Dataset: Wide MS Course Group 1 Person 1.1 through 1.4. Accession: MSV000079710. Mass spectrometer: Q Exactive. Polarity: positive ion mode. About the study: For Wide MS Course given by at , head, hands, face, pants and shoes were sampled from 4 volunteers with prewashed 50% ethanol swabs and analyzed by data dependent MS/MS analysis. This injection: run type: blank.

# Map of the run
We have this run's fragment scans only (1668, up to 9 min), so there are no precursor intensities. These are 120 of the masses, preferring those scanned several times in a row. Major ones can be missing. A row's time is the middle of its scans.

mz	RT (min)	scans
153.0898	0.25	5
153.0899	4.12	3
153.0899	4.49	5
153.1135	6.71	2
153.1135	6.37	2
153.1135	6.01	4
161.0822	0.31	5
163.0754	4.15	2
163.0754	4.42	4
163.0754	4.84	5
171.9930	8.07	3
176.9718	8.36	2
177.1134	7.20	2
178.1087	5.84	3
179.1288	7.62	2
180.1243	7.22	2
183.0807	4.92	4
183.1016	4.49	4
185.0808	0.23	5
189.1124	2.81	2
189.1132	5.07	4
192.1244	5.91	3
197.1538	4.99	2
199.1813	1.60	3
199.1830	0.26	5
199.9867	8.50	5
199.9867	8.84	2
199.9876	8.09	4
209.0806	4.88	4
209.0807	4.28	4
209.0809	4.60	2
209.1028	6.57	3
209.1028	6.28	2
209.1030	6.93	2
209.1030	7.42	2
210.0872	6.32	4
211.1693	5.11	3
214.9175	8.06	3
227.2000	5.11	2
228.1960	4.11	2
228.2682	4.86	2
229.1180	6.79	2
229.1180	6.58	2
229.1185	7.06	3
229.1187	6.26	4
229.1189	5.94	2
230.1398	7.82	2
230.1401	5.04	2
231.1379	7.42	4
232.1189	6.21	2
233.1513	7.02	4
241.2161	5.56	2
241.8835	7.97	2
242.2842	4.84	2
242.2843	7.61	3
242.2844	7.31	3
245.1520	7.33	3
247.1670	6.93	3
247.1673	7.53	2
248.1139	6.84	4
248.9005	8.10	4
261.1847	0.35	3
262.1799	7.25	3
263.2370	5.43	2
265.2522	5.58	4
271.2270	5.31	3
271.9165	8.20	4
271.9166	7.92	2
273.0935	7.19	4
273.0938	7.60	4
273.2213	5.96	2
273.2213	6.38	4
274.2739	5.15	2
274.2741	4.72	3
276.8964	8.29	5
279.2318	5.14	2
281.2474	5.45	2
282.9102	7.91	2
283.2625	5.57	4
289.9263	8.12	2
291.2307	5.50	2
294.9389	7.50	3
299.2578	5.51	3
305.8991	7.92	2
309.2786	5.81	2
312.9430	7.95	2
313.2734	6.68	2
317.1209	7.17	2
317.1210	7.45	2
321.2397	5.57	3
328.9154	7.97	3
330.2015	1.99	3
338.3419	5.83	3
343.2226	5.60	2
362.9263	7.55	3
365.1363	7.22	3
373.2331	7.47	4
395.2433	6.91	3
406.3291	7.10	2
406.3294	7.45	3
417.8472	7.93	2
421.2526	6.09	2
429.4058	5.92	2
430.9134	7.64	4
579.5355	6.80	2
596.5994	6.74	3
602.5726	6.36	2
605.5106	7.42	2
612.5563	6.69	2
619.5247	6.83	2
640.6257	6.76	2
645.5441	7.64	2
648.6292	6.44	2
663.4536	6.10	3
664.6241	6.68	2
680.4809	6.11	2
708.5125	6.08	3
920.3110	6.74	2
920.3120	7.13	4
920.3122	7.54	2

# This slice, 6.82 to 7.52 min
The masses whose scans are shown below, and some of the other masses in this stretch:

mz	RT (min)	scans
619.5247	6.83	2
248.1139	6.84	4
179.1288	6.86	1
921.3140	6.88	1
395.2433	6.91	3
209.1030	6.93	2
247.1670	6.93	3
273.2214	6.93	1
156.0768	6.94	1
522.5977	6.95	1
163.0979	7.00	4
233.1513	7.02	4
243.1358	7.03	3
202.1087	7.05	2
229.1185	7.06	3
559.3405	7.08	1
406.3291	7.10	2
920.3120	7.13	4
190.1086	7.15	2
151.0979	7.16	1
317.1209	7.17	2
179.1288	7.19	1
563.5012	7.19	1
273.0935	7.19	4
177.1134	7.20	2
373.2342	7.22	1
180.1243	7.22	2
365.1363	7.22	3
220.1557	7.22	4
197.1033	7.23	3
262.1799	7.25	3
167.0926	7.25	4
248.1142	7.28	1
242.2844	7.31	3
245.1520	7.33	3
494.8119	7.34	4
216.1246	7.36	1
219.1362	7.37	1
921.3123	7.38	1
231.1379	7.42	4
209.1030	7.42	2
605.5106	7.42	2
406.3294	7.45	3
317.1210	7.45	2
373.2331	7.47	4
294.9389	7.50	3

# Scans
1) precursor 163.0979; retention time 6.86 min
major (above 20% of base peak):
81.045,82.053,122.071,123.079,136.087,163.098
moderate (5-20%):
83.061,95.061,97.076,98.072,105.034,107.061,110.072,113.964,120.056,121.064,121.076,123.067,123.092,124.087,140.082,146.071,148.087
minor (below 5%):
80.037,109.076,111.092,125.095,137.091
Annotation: The ion is C8H11N4+. (p = 1.00).
Peak formulas, by exact mass: 81.045 C4H5N2+ (C4H6N2 lost); 83.061 C4H7N2+ (C4H4N2 lost); 95.061 C5H7N2+ (C3H4N2 lost); 97.076 C5H9N2+ (C3H2N2 lost); 98.072 C4H8N3+ (C4H3N lost); 107.061 C6H7N2+ (C2H4N2 lost); 109.076 C6H9N2+ (C2H2N2 lost); 110.072 C5H8N3+ (C3H3N lost); 120.056 C6H6N3+ (C2H5N lost); 121.076 C7H9N2+ (CH2N2 lost); 122.071 C6H8N3+ (C2H3N lost); 123.067 C5H7N4+ (C3H4 lost); 123.079 C6H9N3+•; 123.092 C7H11N2+ (CN2 lost); 124.087 C6H10N3+ (C2HN lost); 136.087 C7H10N3+ (HCN lost); 146.071 C8H8N3+ (NH3 lost); 163.098 precursor

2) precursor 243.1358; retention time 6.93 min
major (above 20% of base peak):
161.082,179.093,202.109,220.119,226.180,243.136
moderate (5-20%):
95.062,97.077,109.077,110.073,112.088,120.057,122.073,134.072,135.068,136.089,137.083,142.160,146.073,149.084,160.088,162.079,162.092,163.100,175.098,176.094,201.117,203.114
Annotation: The ion is C12H15N6+. This ion alone may not settle the call. (p = 0.96).
Peak formulas, by exact mass: 97.077 C5H9N2+ (C7H6N4 lost); 109.077 C6H9N2+ (C6H6N4 lost); 112.088 C5H10N3+ (C7H5N3 lost); 134.072 C7H8N3+ (C5H7N3 lost); 137.083 C6H9N4+ (C6H6N2 lost); 160.088 C9H10N3+ (C3H5N3 lost); 161.082 C8H9N4+ (C4H6N2 lost); 162.079 C7H8N5+ (C5H7N lost); 175.098 C9H11N4+ (C3H4N2 lost); 176.094 C8H10N5+ (C4H5N lost); 202.109 C10H12N5+ (C2H3N lost); 243.136 precursor

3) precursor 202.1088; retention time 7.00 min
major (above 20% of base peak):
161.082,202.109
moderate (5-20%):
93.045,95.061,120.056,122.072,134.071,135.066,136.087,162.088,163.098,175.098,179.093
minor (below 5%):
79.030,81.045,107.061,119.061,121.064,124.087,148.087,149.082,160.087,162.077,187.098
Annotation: The ion is C10H12N5+. (p = 0.99).
Peak formulas, by exact mass: 79.030 C4H3N2+ (C6H9N3 lost); 93.045 C5H5N2+ (C5H7N3 lost); 95.061 C5H7N2+ (C5H5N3 lost); 119.061 C7H7N2+ (C3H5N3 lost); 120.056 C6H6N3+ (C4H6N2 lost); 122.072 C6H8N3+ (C4H4N2 lost); 134.071 C7H8N3+ (C3H4N2 lost); 135.066 C6H7N4+ (C4H5N lost); 136.087 C7H10N3+ (C3H2N2 lost); 160.087 C9H10N3+ (CH2N2 lost); 161.082 C8H9N4+ (C2H3N lost); 163.098 C8H11N4+ (C2HN lost); 175.098 C9H11N4+ (HCN lost); 202.109 precursor

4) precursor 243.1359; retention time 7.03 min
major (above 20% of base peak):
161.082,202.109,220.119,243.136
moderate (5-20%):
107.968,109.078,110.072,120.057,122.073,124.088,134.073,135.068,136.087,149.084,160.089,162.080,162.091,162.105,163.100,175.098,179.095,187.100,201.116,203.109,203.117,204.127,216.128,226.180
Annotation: The ion is C12H15N6+. This ion alone may not settle the call. (p = 0.95).
Peak formulas, by exact mass: 110.072 C5H8N3+ (C7H7N3 lost); 122.073 C6H8N3+ (C6H7N3 lost); 134.073 C7H8N3+ (C5H7N3 lost); 136.087 C7H10N3+ (C5H5N3 lost); 161.082 C8H9N4+ (C4H6N2 lost); 175.098 C9H11N4+ (C3H4N2 lost); 202.109 C10H12N5+ (C2H3N lost); 203.117 C10H13N5+•; 243.136 precursor

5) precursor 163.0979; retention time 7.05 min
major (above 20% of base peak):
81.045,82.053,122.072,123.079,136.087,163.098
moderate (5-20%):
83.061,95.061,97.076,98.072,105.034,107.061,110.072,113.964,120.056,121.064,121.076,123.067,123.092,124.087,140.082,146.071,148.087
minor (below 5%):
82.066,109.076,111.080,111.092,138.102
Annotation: The ion is C8H11N4+. (p = 1.00).
Peak formulas, by exact mass: 81.045 C4H5N2+ (C4H6N2 lost); 83.061 C4H7N2+ (C4H4N2 lost); 95.061 C5H7N2+ (C3H4N2 lost); 97.076 C5H9N2+ (C3H2N2 lost); 98.072 C4H8N3+ (C4H3N lost); 107.061 C6H7N2+ (C2H4N2 lost); 109.076 C6H9N2+ (C2H2N2 lost); 110.072 C5H8N3+ (C3H3N lost); 120.056 C6H6N3+ (C2H5N lost); 121.076 C7H9N2+ (CH2N2 lost); 122.072 C6H8N3+ (C2H3N lost); 123.067 C5H7N4+ (C3H4 lost); 123.079 C6H9N3+•; 123.092 C7H11N2+ (CN2 lost); 124.087 C6H10N3+ (C2HN lost); 136.087 C7H10N3+ (HCN lost); 146.071 C8H8N3+ (NH3 lost); 163.098 precursor

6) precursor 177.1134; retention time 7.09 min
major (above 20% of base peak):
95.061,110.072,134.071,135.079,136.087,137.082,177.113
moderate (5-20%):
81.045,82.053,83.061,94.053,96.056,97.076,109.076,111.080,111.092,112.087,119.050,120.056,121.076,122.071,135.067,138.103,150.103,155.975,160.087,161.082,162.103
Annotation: The ion is C9H13N4+. (p = 0.99).
Peak formulas, by exact mass: 81.045 C4H5N2+ (C5H8N2 lost); 83.061 C4H7N2+ (C5H6N2 lost); 95.061 C5H7N2+ (C4H6N2 lost); 96.056 C4H6N3+ (C5H7N lost); 97.076 C5H9N2+ (C4H4N2 lost); 109.076 C6H9N2+ (C3H4N2 lost); 110.072 C5H8N3+ (C4H5N lost); 111.092 C6H11N2+ (C3H2N2 lost); 112.087 C5H10N3+ (C4H3N lost); 120.056 C6H6N3+ (C3H7N lost); 121.076 C7H9N2+ (C2H4N2 lost); 122.071 C6H8N3+ (C3H5N lost); 134.071 C7H8N3+ (C2H5N lost); 135.067 C6H7N4+ (C3H6 lost); 135.079 C7H9N3+•; 136.087 C7H10N3+ (C2H3N lost); 137.082 C6H9N4+ (C3H4 lost); 138.103 C7H12N3+ (C2HN lost); 150.103 C8H12N3+ (HCN lost); 160.087 C9H10N3+ (NH3 lost); 161.082 C8H9N4+ (CH4 lost); 177.113 precursor

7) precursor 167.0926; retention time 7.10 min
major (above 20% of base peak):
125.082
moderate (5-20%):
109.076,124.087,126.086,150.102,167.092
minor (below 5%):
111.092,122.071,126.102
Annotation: Likely formula C7H10N4O ([M+H]+, ion C7H11N4O+). (p = 0.95). Class: Organonitrogen compounds.
Peak formulas, by exact mass: 109.076 C6H9N2+ (CH2N2O lost); 111.092 C6H11N2+ (CN2O lost); 122.071 C6H8N3+ (CH3NO lost); 124.087 C6H10N3+ (HNCO lost); 125.082 C5H9N4+ (C2H2O lost); 167.092 precursor
Possible structures for C7H10N4O [M+H]+ (probability): CC(=O)Nc1nc(C)nc(C)n1 (in silico) (0.06); CC(=O)Nc1nnc(C)c(C)n1 (in silico) (0.05); N-[6-(methylamino)pyrimidin-4-yl]acetamide, CNc1cc(NC(C)=O)ncn1 (0.04); something else (0.85)

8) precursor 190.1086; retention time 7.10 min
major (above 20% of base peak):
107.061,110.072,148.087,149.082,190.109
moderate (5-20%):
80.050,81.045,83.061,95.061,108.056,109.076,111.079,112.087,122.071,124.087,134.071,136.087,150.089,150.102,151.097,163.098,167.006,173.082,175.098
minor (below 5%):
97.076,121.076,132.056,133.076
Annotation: The ion is C9H12N5+. (p = 0.97).
Peak formulas, by exact mass: 80.050 C5H6N+ (C4H6N4 lost); 81.045 C4H5N2+ (C5H7N3 lost); 83.061 C4H7N2+ (C5H5N3 lost); 95.061 C5H7N2+ (C4H5N3 lost); 107.061 C6H7N2+ (C3H5N3 lost); 108.056 C5H6N3+ (C4H6N2 lost); 109.076 C6H9N2+ (C3H3N3 lost); 110.072 C5H8N3+ (C4H4N2 lost); 112.087 C5H10N3+ (C4H2N2 lost); 122.071 C6H8N3+ (C3H4N2 lost); 124.087 C6H10N3+ (C3H2N2 lost); 132.056 C7H6N3+ (C2H6N2 lost); 133.076 C8H9N2+ (CH3N3 lost); 134.071 C7H8N3+ (C2H4N2 lost); 136.087 C7H10N3+ (C2H2N2 lost); 148.087 C8H10N3+ (CH2N2 lost); 149.082 C7H9N4+ (C2H3N lost); 150.102 C8H12N3+ (CN2 lost); 163.098 C8H11N4+ (HCN lost); 173.082 C9H9N4+ (NH3 lost); 190.109 precursor

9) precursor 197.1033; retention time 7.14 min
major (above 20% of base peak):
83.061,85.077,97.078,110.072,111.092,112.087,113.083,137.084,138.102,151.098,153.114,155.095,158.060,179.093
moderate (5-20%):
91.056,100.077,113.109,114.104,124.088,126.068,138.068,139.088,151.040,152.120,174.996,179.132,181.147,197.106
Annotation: Likely formula C8H12N4O2 ([M+H]+, ion C8H13N4O2+). (p = 0.83).
Peak formulas, by exact mass: 83.061 C4H7N2+ (C4H6N2O2 lost); 85.077 C4H9N2+ (C4H4N2O2 lost); 110.072 C5H8N3+ (C3H5NO2 lost); 111.092 C6H11N2+ (C2H2N2O2 lost); 112.087 C5H10N3+ (C3H3NO2 lost); 113.083 C4H9N4+ (C4H4O2 lost); 138.102 C7H12N3+ (CHNO2 lost); 139.088 C7H11N2O+ (CH2N2O lost); 151.098 C7H11N4+ (CH2O2 lost); 153.114 C7H13N4+ (CO2 lost); 179.093 C8H11N4O+ (H2O lost)
Possible structures for C8H12N4O2 [M+H]+ (probability): 2-acetamido-3-(1H-imidazol-5-yl)propanamide, CC(=O)NC(Cc1cnc[nH]1)C(N)=O (0.09); N-acetyl-2-amino-3-(1H-imidazol-5-yl)propanamide, CC(=O)NC(=O)C(N)Cc1cnc[nH]1 (0.06); CC(=N)NC(Cc1cnc[nH]1)C(=O)O (in silico) (0.03); something else (0.82)

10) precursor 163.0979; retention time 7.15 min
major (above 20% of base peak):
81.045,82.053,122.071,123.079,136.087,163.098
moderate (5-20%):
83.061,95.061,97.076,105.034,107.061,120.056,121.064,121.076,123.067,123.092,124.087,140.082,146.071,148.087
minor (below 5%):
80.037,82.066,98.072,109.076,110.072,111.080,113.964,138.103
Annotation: The ion is C8H11N4+. (p = 1.00).
Peak formulas, by exact mass: 81.045 C4H5N2+ (C4H6N2 lost); 83.061 C4H7N2+ (C4H4N2 lost); 95.061 C5H7N2+ (C3H4N2 lost); 97.076 C5H9N2+ (C3H2N2 lost); 98.072 C4H8N3+ (C4H3N lost); 107.061 C6H7N2+ (C2H4N2 lost); 109.076 C6H9N2+ (C2H2N2 lost); 110.072 C5H8N3+ (C3H3N lost); 120.056 C6H6N3+ (C2H5N lost); 121.076 C7H9N2+ (CH2N2 lost); 122.071 C6H8N3+ (C2H3N lost); 123.067 C5H7N4+ (C3H4 lost); 123.079 C6H9N3+•; 123.092 C7H11N2+ (CN2 lost); 124.087 C6H10N3+ (C2HN lost); 136.087 C7H10N3+ (HCN lost); 146.071 C8H8N3+ (NH3 lost); 163.098 precursor

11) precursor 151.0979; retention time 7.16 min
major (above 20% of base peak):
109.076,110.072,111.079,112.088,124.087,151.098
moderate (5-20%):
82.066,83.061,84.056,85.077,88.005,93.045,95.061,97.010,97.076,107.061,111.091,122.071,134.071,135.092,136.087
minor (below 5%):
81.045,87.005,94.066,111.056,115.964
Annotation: The ion is C7H11N4+. Possibly formed in the source. (p = 0.99).
Peak formulas, by exact mass: 82.066 C5H8N+ (C2H3N3 lost); 83.061 C4H7N2+ (C3H4N2 lost); 84.056 C3H6N3+ (C4H5N lost); 85.077 C4H9N2+ (C3H2N2 lost); 93.045 C5H5N2+ (C2H6N2 lost); 95.061 C5H7N2+ (C2H4N2 lost); 97.076 C5H9N2+ (C2H2N2 lost); 107.061 C6H7N2+ (CH4N2 lost); 109.076 C6H9N2+ (CH2N2 lost); 110.072 C5H8N3+ (C2H3N lost); 111.091 C6H11N2+ (CN2 lost); 112.088 C5H10N3+ (C2HN lost); 122.071 C6H8N3+ (CH3N lost); 124.087 C6H10N3+ (HCN lost); 134.071 C7H8N3+ (NH3 lost); 151.098 precursor

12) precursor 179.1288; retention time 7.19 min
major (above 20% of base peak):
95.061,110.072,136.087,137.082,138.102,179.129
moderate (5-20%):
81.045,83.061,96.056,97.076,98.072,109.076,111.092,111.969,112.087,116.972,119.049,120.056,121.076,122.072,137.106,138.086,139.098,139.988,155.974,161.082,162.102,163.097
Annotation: The ion is C9H15N4+. (p = 1.00).
Peak formulas, by exact mass: 81.045 C4H5N2+ (C5H10N2 lost); 83.061 C4H7N2+ (C5H8N2 lost); 95.061 C5H7N2+ (C4H8N2 lost); 96.056 C4H6N3+ (C5H9N lost); 97.076 C5H9N2+ (C4H6N2 lost); 98.072 C4H8N3+ (C5H7N lost); 109.076 C6H9N2+ (C3H6N2 lost); 110.072 C5H8N3+ (C4H7N lost); 111.092 C6H11N2+ (C3H4N2 lost); 112.087 C5H10N3+ (C4H5N lost); 120.056 C6H6N3+ (C3H9N lost); 121.076 C7H9N2+ (C2H6N2 lost); 122.072 C6H8N3+ (C3H7N lost); 136.087 C7H10N3+ (C2H5N lost); 137.082 C6H9N4+ (C3H6 lost); 138.102 C7H12N3+ (C2H3N lost); 139.098 C6H11N4+ (C3H4 lost); 162.102 C9H12N3+ (NH3 lost); 179.129 precursor

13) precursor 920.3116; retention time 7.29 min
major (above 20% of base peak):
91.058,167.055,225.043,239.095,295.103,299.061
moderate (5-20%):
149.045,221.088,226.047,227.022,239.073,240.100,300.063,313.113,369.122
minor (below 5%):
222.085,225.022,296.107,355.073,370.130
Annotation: Reads as siloxane background ion. (p = 0.95)

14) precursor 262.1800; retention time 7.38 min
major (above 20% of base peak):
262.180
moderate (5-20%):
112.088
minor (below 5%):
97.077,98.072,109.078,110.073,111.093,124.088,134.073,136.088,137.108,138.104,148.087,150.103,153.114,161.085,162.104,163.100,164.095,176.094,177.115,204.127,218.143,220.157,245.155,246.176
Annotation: Ion formula probably C16H24NO2+. (p = 0.86).
Peak formulas, by exact mass: 134.073 C9H10O+•; 136.088 C9H12O+•; 161.085 C10H11NO+•; 162.104 C11H14O+•; 163.100 C10H13NO+•; 177.115 C11H15NO+•; 245.155 C16H21O2+ (NH3 lost); 262.180 precursor

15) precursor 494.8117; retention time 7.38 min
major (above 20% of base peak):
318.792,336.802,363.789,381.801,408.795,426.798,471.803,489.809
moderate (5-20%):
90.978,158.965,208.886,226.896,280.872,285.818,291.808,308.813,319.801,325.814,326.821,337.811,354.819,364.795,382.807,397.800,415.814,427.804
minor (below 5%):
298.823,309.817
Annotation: Reads as inorganic or metal-containing ion. (p = 0.80)

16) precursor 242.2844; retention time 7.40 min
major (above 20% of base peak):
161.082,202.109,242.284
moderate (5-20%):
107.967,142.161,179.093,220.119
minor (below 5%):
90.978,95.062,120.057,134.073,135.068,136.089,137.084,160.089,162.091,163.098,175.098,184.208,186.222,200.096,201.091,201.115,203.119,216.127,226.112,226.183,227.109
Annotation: Ion formula probably C16H36N+.

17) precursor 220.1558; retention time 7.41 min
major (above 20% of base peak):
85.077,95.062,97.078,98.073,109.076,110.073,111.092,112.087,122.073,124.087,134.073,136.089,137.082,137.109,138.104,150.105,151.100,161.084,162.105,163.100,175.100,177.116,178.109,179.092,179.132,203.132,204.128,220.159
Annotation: Mass differences fit C3H6 to 178.109. Fragments with one fitting formula: 124.087 C6H10N3+, 112.087 C5H10N3+, 111.092 C6H11N2+, 109.076 C6H9N2+. No confident formula. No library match.

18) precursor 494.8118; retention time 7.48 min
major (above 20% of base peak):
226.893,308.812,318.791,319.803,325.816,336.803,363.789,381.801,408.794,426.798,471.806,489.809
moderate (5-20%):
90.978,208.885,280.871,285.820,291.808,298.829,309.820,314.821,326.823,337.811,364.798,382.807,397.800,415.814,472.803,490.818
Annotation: Reads as inorganic or metal-containing ion. (p = 0.80)

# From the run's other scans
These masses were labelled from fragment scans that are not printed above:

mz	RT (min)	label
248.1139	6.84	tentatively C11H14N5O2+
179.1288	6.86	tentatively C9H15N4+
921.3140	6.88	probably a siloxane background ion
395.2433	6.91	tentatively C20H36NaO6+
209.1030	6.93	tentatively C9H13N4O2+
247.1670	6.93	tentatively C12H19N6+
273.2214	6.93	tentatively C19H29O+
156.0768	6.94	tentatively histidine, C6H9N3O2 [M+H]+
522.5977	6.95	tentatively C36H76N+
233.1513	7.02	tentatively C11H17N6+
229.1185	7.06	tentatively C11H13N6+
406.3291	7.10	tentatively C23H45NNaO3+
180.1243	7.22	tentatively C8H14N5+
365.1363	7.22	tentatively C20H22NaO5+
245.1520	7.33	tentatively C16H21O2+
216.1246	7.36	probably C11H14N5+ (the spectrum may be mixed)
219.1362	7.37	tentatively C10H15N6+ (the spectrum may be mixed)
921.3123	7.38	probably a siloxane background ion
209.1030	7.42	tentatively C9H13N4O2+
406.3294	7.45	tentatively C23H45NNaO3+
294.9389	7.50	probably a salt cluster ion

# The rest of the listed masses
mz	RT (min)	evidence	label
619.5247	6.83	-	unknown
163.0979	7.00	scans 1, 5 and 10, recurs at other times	C8H11N4+ (perhaps background, or a peak's tail)
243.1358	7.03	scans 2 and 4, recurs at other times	probably C12H15N6+ (perhaps background, or a peak's tail)
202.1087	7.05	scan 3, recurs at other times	C10H12N5+ (perhaps background, or a peak's tail)
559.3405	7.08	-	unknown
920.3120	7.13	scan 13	probably a siloxane background ion
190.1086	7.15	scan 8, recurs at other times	C9H12N5+ (perhaps background, or a peak's tail)
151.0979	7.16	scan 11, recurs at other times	C7H11N4+ (perhaps background, or a peak's tail)
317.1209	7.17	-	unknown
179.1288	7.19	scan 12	C9H15N4+
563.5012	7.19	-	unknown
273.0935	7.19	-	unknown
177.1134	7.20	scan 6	C9H13N4+
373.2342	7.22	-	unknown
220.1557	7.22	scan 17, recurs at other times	unknown (perhaps background, or a peak's tail)
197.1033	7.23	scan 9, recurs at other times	probably C8H12N4O2 [M+H]+ (perhaps background, or a peak's tail)
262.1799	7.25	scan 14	tentatively C16H24NO2+
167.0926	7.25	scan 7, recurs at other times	probably C7H10N4O [M+H]+ (perhaps background, or a peak's tail)
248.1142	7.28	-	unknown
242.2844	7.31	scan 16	tentatively C16H36N+
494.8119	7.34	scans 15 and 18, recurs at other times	probably an inorganic or metal-containing ion (perhaps background, or a peak's tail)
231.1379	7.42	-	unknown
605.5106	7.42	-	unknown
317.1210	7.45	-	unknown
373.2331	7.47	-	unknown